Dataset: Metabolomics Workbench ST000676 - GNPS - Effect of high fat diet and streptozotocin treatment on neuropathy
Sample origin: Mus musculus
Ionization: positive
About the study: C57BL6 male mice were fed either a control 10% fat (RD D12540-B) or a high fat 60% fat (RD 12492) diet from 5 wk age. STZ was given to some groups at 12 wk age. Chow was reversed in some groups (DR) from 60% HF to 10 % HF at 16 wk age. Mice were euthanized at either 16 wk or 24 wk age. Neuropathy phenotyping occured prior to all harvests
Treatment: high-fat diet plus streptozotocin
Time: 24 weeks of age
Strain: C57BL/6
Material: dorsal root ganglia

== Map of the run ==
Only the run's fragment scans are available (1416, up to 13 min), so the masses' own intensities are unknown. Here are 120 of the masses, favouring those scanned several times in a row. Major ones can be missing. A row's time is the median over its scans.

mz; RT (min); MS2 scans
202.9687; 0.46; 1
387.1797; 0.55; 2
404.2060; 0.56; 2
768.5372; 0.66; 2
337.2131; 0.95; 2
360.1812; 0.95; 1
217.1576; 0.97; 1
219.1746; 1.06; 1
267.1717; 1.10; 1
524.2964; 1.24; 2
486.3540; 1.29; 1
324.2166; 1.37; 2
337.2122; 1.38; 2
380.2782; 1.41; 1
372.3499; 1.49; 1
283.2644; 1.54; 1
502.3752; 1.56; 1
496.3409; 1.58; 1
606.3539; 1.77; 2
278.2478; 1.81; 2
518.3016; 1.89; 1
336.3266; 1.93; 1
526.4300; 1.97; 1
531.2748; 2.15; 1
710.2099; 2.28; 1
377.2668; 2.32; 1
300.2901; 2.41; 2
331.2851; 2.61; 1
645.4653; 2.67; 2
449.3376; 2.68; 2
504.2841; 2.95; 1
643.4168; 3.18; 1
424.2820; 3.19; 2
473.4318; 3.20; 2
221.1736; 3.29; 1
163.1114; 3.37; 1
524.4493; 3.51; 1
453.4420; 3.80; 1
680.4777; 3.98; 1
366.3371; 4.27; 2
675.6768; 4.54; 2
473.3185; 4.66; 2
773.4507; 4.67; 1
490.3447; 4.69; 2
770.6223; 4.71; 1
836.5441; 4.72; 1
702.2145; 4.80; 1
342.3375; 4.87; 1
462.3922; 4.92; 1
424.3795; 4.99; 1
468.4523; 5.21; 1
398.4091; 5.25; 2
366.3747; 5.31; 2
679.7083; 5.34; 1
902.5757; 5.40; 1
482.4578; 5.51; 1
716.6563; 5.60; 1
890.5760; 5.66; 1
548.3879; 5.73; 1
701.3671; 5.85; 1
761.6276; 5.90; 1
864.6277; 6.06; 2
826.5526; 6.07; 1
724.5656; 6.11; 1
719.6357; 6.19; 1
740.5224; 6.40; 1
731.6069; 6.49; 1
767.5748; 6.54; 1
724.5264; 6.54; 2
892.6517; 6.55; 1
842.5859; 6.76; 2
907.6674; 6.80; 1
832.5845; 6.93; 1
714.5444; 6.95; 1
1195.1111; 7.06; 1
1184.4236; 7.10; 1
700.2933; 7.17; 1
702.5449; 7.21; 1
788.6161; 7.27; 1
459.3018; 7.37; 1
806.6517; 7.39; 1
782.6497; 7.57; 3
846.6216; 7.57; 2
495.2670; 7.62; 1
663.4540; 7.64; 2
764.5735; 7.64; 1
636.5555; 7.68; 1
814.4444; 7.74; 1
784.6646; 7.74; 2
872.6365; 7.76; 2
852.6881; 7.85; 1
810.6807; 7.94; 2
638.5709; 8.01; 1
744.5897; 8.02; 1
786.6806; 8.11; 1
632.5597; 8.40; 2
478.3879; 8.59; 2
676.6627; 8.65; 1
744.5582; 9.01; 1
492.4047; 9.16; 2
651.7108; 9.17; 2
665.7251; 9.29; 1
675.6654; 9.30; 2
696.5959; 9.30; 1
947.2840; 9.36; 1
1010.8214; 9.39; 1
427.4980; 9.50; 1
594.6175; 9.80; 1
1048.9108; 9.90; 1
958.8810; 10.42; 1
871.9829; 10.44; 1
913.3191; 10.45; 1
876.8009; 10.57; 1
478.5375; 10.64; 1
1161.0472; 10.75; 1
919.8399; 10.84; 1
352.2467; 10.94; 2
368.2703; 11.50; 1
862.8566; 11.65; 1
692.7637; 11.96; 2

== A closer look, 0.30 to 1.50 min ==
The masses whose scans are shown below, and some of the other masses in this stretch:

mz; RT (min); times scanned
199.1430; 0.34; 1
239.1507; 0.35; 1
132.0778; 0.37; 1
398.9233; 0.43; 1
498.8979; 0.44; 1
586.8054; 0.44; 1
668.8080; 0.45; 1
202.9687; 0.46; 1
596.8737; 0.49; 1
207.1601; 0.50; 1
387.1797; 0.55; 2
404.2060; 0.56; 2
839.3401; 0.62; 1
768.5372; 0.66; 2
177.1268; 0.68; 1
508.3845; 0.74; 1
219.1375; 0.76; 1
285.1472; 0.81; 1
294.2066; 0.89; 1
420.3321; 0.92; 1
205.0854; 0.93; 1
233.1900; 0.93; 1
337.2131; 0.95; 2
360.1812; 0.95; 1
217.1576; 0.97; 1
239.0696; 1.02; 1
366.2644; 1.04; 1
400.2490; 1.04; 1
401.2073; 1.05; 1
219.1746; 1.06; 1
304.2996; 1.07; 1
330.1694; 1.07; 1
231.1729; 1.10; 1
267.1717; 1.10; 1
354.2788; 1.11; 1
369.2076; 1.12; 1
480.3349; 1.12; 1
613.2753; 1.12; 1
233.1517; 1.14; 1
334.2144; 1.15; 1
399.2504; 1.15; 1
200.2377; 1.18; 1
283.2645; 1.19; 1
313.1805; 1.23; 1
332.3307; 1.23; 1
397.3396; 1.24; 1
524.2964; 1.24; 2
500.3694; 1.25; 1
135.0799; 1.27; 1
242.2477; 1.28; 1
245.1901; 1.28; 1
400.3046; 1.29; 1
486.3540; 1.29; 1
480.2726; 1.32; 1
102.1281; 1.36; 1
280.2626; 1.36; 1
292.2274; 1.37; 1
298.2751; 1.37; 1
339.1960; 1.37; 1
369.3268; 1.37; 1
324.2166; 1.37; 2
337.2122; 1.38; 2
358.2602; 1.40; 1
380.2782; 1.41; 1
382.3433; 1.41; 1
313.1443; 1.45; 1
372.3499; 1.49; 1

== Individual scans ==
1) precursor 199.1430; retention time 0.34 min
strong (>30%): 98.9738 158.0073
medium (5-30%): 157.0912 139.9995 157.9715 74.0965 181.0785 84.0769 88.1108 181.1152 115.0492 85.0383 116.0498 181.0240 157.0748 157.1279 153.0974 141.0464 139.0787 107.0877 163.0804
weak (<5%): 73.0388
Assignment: By mass alone: 74.0965 C4H12N+.

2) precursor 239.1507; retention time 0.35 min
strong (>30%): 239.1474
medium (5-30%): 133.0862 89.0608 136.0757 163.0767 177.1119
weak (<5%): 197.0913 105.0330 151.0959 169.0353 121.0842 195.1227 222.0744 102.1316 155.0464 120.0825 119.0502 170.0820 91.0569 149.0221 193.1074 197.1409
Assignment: By mass alone: 170.0820 C8H12NO3+, 89.0608 C4H9O2+. Often a marker: 89.0608 (polyethylene glycol unit); isomers are possible.

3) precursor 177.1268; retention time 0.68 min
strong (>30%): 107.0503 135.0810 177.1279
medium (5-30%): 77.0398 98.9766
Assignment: The ion is C12H17O+.
Candidates for C12H16O [M+H]+, with the chance of each:
  1-but-3-enyl-4-ethoxybenzene, C=CCCc1ccc(OCC)cc1, p=9%
  6-propan-2-yl-3,4-dihydro-2H-chromene, CC(C)c1ccc2c(c1)CCCO2, p=3%
  not listed, p=88%
Peaks:
  107.0503 C7H7O+ (C5H10 lost)
  135.0810 C9H11O+ (C3H6 lost)
  177.1279 precursor

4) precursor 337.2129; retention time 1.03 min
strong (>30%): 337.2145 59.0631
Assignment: Tentative composition C18H34KO3+. This ion alone may not settle the call.

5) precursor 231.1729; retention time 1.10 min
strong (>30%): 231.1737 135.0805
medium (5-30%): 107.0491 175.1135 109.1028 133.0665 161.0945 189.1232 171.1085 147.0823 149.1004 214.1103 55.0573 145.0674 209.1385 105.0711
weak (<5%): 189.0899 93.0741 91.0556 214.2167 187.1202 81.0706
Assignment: Tentative composition C16H23O+. This scan alone may not settle the call.

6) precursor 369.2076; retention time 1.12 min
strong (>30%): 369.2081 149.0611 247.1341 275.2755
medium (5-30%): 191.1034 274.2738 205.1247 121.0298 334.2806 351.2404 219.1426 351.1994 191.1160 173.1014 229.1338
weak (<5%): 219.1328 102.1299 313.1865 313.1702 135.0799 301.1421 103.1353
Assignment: Tentative composition C23H29O4+. This scan alone may not settle the call.

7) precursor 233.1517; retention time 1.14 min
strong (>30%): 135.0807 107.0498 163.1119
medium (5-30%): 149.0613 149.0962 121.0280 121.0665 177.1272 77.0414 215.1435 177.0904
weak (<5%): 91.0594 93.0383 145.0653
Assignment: Tentative composition C15H21O2+. This scan alone may not settle the call.
Candidates for C15H20O2 [M+H]+, with the chance of each:
  Anthracophyllone, CC1CCC(=O)C2=CC(=O)C3C(C3(C)C)C21C, p=10%
  not listed, p=90%
Peaks:
  107.0498 C7H7O+ (C8H14O lost)
  121.0280 C7H5O2+ (C8H16 lost)
  135.0807 C9H11O+ (C6H10O lost)
  145.0653 C10H9O+ (C5H12O lost)
  149.0962 C10H13O+ (C5H8O lost)
  163.1119 C11H15O+ (C4H6O lost)
  177.0904 C11H13O2+ (C4H8 lost)
  177.1272 C12H17O+ (C3H4O lost)
  215.1435 C15H19O+ (H2O lost)

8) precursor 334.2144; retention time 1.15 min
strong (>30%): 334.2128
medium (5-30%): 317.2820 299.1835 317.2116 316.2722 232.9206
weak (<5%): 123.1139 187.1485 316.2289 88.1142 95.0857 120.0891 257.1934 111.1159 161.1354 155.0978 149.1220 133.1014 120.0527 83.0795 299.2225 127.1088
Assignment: By mass alone: 133.1014 C10H13+, 111.1159 C8H15+, 95.0857 C7H11+.

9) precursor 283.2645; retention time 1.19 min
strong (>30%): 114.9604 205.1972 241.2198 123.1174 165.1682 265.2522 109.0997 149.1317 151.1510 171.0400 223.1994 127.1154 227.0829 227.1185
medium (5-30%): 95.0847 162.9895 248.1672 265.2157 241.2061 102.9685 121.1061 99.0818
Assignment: Tentative composition C18H35O2+. This scan alone may not settle the call.

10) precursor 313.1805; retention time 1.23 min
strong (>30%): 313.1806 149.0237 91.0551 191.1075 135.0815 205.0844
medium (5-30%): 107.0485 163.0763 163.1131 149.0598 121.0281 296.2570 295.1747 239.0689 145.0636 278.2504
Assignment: Likely formula C20H24O3 ([M+H]+, ion C20H25O3+).
Peaks:
  91.0551 C7H7+
  107.0485 C7H7O+
  121.0281 C7H5O2+ (C13H20O lost)
  135.0815 C9H11O+ (C11H14O2 lost)
  149.0237 C8H5O3+ (C12H20 lost)
  149.0598 C9H9O2+ (C11H16O lost)
  163.0763 C10H11O2+ (C10H14O lost)
  191.1075 C12H15O2+ (C8H10O lost)
  313.1806 precursor

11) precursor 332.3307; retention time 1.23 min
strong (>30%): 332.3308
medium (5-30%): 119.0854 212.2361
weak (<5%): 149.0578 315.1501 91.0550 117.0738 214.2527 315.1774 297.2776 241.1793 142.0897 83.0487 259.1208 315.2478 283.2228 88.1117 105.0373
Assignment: The ion is C23H42N+. This scan alone may not settle the call.
Peaks:
  88.1117 C5H14N+
  91.0550 C7H7+
  119.0854 C9H11+
  214.2527 C14H32N+ (C9H10 lost)
  332.3308 precursor

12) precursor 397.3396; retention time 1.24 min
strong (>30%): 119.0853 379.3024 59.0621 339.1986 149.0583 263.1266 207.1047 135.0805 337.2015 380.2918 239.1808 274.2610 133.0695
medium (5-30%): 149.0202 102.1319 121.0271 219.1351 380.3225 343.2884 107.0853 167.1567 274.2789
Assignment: By mass alone: 119.0853 C9H11+, 107.0853 C8H11+.

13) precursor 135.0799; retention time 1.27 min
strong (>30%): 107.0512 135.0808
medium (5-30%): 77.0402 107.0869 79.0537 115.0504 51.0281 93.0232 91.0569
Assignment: Tentative composition C9H11O+. Possibly formed in the source. Much of the strong signal is not assigned to this ion.

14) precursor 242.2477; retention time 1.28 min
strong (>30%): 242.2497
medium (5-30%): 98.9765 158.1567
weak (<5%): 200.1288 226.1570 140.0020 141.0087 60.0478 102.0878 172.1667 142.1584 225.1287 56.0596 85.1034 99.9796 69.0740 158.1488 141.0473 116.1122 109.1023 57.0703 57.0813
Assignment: Tentative composition C15H32NO+. This scan alone may not settle the call.

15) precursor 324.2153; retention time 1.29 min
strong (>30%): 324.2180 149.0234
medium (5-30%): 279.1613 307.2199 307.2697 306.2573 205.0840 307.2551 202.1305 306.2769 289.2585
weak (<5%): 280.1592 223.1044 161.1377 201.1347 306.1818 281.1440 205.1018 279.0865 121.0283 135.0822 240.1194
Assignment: The ion is C18H30NO4+. This scan alone may not settle the call.

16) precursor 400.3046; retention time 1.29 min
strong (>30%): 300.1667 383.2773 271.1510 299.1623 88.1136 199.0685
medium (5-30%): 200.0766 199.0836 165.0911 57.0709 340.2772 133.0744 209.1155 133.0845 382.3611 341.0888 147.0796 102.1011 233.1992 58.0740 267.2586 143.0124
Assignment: Tentative composition C22H42NO5+.

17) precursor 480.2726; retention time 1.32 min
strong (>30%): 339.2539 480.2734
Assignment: Tentative composition C22H43NO8P+. Likely class: Glycerophospholipids. This scan alone may not settle the call.
Peaks:
  339.2539 C20H35O4+ (C2H8NO4P lost)
  480.2734 precursor

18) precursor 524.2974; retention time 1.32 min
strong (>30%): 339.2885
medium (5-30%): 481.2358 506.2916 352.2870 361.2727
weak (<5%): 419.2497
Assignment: A weak lead: LPS 18:1, C24H46NO9P, [M+H]+.
Peaks:
  339.2885 C21H39O3+ (C3H8NO6P lost)
  352.2870 C21H38NO3+ (C3H9O6P lost)
  361.2727 C23H37O3+
  506.2916 C24H45NO8P+ (H2O lost)

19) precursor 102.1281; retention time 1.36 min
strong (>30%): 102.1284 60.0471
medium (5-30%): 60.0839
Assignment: Tentative composition C6H16N+.

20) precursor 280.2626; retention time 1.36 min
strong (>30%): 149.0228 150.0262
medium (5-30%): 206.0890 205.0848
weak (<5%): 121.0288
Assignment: Tentative composition C18H34NO+. This ion alone may not settle the call. Much of the strong signal is not assigned to this ion.

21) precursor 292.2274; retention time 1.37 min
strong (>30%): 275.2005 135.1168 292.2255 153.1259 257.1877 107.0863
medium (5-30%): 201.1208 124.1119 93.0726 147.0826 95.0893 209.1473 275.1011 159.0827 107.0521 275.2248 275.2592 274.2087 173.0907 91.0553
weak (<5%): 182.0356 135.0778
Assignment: Likely formula C18H29NO2 ([M+H]+, ion C18H30NO2+). This scan alone may not settle the call.
Peaks:
  91.0553 C7H7+
  107.0863 C8H11+ (C10H19NO2 lost)
  124.1119 C8H14N+ (C10H16O2 lost)
  135.1168 C10H15+ (C8H15NO2 lost)
  275.2005 C18H27O2+ (NH3 lost)
  292.2255 precursor

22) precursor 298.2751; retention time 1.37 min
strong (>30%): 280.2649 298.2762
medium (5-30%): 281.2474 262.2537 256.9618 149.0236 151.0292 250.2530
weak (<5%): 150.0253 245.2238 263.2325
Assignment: Tentative composition C18H36NO2+. This scan alone may not settle the call.
Peaks:
  250.2530 C17H32N+ (CH4O2 lost)
  262.2537 C18H32N+ (2 H2O lost)
  280.2649 C18H34NO+ (H2O lost)
  281.2474 C18H33O2+ (NH3 lost)
  298.2762 precursor

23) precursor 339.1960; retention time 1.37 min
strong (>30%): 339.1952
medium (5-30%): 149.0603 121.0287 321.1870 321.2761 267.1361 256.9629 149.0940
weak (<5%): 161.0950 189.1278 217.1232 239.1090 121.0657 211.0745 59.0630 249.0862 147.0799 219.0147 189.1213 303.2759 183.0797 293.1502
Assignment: The ion is C22H27O3+. This scan alone may not settle the call.
Peaks:
  121.0287 C7H5O2+
  121.0657 C8H9O+
  147.0799 C10H11O+ (C12H16O2 lost)
  149.0603 C9H9O2+ (C13H18O lost)
  183.0797 C13H11O+ (C9H16O2 lost)
  189.1278 C13H17O+ (C9H10O2 lost)
  211.0745 C14H11O2+ (C8H16O lost)
  217.1232 C14H17O2+ (C8H10O lost)
  321.1870 C22H25O2+ (H2O lost)
  339.1952 precursor

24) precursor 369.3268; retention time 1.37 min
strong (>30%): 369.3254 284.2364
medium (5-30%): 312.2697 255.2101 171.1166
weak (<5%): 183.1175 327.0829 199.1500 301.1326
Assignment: Likely formula C25H40N2 ([M+H]+, ion C25H41N2+).
Peaks:
  171.1166 C13H15+ (C12H26N2 lost)
  183.1175 C14H15+ (C11H26N2 lost)
  255.2101 C19H27+ (C6H14N2 lost)
  284.2364 C20H30N+ (C5H11N lost)
  312.2697 C22H34N+ (C3H7N lost)
  369.3254 precursor

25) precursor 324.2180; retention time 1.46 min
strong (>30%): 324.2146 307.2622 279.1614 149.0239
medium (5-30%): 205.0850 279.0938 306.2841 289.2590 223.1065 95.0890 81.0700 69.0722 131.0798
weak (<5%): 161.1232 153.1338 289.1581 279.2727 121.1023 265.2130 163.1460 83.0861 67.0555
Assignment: Mass differences fit C2H7N to 279.1614. By mass alone: 121.1023 C9H13+, 83.0861 C6H11+, 81.0700 C6H9+.

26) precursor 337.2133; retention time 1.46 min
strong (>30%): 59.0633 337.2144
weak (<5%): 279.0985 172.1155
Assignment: Tentative composition C18H34KO3+. This ion alone may not settle the call.

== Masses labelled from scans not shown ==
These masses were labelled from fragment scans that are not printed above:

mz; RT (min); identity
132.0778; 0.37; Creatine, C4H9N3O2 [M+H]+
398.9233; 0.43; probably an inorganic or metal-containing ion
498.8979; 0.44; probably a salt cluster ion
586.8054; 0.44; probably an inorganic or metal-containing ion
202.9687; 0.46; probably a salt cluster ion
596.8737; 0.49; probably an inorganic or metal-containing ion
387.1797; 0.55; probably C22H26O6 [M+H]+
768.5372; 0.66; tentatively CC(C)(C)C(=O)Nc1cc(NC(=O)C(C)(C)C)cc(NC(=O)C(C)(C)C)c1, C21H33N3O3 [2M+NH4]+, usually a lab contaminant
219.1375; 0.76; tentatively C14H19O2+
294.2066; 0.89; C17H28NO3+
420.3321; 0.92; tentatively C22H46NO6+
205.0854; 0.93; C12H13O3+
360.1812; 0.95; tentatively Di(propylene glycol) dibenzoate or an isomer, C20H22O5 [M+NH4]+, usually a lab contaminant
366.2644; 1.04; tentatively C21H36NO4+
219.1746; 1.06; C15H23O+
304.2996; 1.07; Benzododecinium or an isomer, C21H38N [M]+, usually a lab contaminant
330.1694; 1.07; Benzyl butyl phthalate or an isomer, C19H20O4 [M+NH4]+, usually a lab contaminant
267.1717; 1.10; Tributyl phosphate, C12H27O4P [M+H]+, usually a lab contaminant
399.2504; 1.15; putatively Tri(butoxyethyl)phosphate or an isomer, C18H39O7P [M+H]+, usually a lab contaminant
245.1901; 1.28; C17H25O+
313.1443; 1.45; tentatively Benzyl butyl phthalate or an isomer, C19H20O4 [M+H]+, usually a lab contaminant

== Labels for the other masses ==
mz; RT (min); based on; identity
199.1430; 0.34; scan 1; unknown
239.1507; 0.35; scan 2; unknown
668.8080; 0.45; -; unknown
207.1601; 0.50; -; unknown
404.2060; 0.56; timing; probably [M+NH4]+ of the molecule that gives 387.1797 (C22H26O6)
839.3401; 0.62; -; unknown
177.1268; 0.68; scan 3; C12H17O+
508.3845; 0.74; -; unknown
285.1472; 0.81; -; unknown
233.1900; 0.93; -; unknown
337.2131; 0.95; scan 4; tentatively C18H34KO3+
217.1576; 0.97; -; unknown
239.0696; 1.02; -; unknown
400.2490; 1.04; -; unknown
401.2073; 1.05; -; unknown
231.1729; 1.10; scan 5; tentatively C16H23O+
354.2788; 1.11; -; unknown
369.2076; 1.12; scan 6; tentatively C23H29O4+
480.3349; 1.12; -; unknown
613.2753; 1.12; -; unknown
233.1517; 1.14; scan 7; tentatively C15H21O2+
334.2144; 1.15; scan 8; unknown
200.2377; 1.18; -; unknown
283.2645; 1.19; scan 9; tentatively C18H35O2+
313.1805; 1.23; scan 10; probably C20H24O3 [M+H]+
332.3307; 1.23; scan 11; probably C23H42N+
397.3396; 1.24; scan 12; unknown
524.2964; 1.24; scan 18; tentatively LPS 18:1, C24H46NO9P [M+H]+
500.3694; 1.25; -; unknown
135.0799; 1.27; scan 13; tentatively C9H11O+ (the spectrum may be mixed)
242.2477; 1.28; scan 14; tentatively C15H32NO+
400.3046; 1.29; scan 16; tentatively C22H42NO5+
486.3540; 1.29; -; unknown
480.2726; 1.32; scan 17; tentatively C22H43NO8P+
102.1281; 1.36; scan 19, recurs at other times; tentatively C6H16N+ (perhaps background, or a peak's tail)
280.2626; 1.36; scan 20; tentatively C18H34NO+ (the spectrum may be mixed)
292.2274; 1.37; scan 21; probably C18H29NO2 [M+H]+
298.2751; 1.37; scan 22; tentatively C18H36NO2+
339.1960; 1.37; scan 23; probably C22H27O3+
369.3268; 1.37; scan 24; probably C25H40N2 [M+H]+
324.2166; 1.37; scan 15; probably C18H30NO4+
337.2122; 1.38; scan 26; tentatively C18H34KO3+
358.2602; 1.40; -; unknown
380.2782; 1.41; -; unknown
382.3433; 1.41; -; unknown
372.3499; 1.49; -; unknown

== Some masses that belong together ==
- At 0.55 min, 2 masses probably come from one molecule, C22H26O6: 387.1797 [M+H]+ and 404.2060 [M+NH4]+.